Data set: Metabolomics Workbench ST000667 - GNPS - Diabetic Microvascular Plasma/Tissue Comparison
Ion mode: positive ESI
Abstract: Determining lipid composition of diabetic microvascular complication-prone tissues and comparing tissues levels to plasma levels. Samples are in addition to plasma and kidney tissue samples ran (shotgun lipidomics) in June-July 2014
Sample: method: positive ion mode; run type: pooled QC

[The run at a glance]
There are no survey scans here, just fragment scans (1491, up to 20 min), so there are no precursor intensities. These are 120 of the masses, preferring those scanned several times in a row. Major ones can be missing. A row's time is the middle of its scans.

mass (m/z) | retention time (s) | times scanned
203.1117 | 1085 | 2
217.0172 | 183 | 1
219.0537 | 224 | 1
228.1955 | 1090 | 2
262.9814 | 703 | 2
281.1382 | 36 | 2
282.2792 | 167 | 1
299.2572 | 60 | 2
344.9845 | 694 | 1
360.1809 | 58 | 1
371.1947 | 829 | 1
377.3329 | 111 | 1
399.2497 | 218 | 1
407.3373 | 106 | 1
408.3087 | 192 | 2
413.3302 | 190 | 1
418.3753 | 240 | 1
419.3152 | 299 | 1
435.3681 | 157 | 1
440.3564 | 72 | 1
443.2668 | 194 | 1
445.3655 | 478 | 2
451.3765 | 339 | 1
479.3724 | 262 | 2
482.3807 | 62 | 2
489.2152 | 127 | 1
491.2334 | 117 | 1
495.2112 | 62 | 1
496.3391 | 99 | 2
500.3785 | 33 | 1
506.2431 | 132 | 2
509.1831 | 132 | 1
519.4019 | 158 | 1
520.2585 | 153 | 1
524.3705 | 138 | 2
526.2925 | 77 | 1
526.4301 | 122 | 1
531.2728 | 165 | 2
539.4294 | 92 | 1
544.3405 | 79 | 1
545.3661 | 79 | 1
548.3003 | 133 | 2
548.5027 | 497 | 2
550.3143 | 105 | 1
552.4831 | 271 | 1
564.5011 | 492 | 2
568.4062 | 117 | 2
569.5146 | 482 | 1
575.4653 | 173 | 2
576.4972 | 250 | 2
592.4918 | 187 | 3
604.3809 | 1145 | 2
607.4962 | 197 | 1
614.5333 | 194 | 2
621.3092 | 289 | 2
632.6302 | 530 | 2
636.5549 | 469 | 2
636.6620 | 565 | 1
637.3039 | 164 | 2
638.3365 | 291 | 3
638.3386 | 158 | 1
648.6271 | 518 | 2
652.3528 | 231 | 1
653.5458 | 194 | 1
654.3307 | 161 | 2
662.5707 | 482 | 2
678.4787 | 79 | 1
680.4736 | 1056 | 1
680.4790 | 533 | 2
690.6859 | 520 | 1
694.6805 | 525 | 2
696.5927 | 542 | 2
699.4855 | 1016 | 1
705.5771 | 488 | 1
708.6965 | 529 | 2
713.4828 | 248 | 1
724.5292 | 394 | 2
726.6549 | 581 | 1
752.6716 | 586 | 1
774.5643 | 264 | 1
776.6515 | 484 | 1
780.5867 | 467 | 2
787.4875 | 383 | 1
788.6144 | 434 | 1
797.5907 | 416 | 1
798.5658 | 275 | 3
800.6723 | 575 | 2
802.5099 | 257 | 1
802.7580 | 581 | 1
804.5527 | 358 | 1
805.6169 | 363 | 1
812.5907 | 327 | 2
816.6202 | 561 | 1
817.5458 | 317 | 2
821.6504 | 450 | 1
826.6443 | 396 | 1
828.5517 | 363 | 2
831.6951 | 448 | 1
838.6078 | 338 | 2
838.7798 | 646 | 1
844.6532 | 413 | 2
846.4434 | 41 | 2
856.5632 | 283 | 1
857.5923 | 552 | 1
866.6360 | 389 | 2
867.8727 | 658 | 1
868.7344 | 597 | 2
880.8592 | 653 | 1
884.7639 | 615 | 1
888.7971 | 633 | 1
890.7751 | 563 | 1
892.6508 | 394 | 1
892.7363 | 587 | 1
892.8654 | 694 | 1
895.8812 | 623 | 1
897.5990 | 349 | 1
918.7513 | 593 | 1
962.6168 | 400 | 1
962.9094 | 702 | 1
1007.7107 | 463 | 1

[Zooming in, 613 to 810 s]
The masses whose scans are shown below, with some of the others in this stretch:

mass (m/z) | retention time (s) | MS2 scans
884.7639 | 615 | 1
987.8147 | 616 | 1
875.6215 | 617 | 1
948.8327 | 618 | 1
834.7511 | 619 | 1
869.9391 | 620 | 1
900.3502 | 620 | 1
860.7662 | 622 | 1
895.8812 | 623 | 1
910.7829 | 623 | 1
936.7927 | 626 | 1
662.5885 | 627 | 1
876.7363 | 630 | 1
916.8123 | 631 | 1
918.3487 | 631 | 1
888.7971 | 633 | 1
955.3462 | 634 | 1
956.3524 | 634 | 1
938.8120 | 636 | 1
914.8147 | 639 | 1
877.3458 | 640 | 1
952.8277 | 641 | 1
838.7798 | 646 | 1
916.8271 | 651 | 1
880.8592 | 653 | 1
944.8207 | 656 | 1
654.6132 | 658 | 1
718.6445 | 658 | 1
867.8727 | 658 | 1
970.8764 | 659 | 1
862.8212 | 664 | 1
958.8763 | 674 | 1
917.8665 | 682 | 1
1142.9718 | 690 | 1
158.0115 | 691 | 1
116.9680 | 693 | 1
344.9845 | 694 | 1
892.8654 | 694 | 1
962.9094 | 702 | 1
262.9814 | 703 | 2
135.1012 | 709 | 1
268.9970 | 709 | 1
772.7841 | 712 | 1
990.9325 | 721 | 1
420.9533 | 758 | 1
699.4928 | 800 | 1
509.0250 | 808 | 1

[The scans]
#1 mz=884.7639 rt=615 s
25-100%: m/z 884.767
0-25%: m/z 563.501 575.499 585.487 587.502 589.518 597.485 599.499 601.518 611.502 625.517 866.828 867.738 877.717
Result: Composition C56H102NO6+; not identified further. Likely class: Glycerolipids.
Peak formulas, by exact mass:
- 563.501 = C36H67O4+
- 585.487 = C38H65O4+
- 587.502 = C38H67O4+
- 589.518 = C38H69O4+
- 597.485 = C39H65O4+
- 601.518 = C39H69O4+
- 611.502 = C40H67O4+
- 625.517 = C41H69O4+
- 884.767 = C56H102NO6+ precursor

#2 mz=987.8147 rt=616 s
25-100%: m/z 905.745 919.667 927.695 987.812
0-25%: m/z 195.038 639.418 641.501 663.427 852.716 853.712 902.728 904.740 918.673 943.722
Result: Best ion formula, uncertain: C63H107N2O6+. This ion alone may not settle the call.

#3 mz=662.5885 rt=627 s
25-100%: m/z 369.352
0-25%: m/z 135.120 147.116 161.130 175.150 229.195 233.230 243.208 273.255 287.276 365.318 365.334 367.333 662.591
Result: cholesteryl ester; CE 18:4; C45H72O2; [M+NH4]+. The chain is known only by its carbons and double bonds.
Peak formulas, by exact mass:
- 369.352 = C27H45+
- 662.591 = C45H76NO2+ precursor

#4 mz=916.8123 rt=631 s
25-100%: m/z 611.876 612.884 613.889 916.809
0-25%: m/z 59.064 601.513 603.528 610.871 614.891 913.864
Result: Best ion formula, uncertain: C58H108NO6+. What was isolated is the M+2 isotope of that ion.

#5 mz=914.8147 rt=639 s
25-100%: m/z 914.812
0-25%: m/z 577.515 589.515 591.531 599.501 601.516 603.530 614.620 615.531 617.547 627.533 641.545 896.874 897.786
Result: Composition C58H108NO6+; not identified further. A better scan would help confirm this.

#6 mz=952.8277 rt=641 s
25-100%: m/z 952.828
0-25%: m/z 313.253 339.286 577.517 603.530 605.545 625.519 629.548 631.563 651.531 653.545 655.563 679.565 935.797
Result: Composition C61H110NO6+; not identified further.

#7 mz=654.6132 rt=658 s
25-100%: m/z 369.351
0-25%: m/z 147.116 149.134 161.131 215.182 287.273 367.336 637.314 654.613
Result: CE 17:1, C44H76O2, [M+NH4]+; cholesteryl ester by its class-specific fragments.
Peak formulas, by exact mass:
- 149.134 = C11H17+
- 287.273 = C21H35+
- 367.336 = C27H43+
- 369.351 = C27H45+
- 654.613 = C44H80NO2+ precursor

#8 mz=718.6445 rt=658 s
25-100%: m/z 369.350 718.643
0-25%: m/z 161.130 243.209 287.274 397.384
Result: Level 3: CE 22:4 | C49H80O2 | [M+NH4]+.
Peak formulas, by exact mass:
- 369.350 = C27H45+
- 397.384 = C29H49+

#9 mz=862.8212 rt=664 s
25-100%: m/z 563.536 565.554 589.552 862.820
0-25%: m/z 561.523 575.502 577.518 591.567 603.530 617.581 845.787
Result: Best ion formula, uncertain: C55H108NO5+. This ion alone may not settle the call.

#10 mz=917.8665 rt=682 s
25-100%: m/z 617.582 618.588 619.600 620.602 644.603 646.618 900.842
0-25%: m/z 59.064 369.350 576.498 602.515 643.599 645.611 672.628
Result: Best ion formula, uncertain: C59H114NO5+. What was isolated is the M+1 isotope of that ion.

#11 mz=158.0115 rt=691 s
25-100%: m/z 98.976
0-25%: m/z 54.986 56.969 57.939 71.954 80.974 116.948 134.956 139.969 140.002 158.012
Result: Likely inorganic or metal-containing ion.

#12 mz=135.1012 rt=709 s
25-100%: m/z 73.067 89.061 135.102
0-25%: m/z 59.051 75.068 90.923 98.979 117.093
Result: Best ion formula, uncertain: C6H15O3+. This spectrum alone may not be enough to confirm it. Some main peaks are unassigned, so the spectrum may be mixed.

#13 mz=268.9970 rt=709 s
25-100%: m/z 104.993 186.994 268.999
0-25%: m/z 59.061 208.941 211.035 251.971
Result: Likely salt cluster ion: C6H9O6Na4+.

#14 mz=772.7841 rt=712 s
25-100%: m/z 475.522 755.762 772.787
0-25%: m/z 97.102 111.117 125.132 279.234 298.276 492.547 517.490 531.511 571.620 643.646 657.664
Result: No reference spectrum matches. No formula scored well. Losses from the precursor: NH3 to 755.762. Fragments with one fitting formula: 97.102 C7H13+.

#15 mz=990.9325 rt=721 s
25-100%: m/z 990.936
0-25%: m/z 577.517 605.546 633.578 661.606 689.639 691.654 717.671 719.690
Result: Best ion formula, uncertain: C63H124NO6+. A better scan would help confirm this.

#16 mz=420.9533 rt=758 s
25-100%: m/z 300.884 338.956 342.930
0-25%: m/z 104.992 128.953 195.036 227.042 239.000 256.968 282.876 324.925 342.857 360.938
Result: Likely inorganic or metal-containing ion.

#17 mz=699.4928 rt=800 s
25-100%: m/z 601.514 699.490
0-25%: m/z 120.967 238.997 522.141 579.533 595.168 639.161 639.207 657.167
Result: C37H73NaO8P+; most likely C37H73O8P as [M+Na]+. No structure assigned. Likely class: Glycerophospholipids.
Peak formulas, by exact mass:
- 579.533 = C35H72NaO4+
- 601.514 = C37H70NaO4+
- 699.490 = C37H73NaO8P+ precursor

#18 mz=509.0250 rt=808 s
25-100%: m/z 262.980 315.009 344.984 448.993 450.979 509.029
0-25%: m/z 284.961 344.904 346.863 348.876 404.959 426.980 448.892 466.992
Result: Likely inorganic or metal-containing ion.

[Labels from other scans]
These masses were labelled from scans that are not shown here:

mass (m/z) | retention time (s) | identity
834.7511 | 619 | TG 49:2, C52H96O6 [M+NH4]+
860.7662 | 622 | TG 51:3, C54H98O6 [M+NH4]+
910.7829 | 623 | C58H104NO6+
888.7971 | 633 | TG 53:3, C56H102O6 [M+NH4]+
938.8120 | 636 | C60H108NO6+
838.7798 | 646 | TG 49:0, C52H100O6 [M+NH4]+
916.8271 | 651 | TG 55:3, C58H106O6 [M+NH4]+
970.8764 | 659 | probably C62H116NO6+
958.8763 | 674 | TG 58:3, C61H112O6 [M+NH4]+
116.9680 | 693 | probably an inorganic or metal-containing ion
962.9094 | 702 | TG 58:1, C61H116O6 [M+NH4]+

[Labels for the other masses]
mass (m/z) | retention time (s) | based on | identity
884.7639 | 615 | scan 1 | C56H102NO6+
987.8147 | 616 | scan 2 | tentatively C63H107N2O6+
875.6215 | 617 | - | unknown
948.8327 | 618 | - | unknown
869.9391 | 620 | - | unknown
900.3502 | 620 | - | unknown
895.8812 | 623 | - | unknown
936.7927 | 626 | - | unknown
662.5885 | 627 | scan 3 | CE 18:4, C45H72O2 [M+NH4]+
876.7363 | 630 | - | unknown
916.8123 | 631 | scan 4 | perhaps an isotope peak of C58H108NO6+
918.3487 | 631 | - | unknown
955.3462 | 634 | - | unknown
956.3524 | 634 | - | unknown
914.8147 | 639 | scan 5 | probably C58H108NO6+
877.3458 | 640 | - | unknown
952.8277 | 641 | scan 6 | probably C61H110NO6+
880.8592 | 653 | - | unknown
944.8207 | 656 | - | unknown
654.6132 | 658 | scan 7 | CE 17:1, C44H76O2 [M+NH4]+
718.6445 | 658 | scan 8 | CE 22:4, C49H80O2 [M+NH4]+
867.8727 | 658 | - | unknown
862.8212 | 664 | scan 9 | tentatively C55H108NO5+
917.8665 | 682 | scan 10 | perhaps an isotope peak of C59H114NO5+
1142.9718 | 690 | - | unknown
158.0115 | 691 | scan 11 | probably an inorganic or metal-containing ion
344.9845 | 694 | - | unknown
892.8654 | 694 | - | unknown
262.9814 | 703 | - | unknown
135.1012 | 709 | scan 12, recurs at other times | tentatively C6H15O3+ (the spectrum may be mixed) (perhaps background, or a peak's tail)
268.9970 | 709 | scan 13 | probably a salt cluster ion
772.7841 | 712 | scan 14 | unknown
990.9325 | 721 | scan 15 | tentatively C63H124NO6+
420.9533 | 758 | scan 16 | probably an inorganic or metal-containing ion
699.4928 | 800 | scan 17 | probably C37H73O8P [M+Na]+
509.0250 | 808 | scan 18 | probably an inorganic or metal-containing ion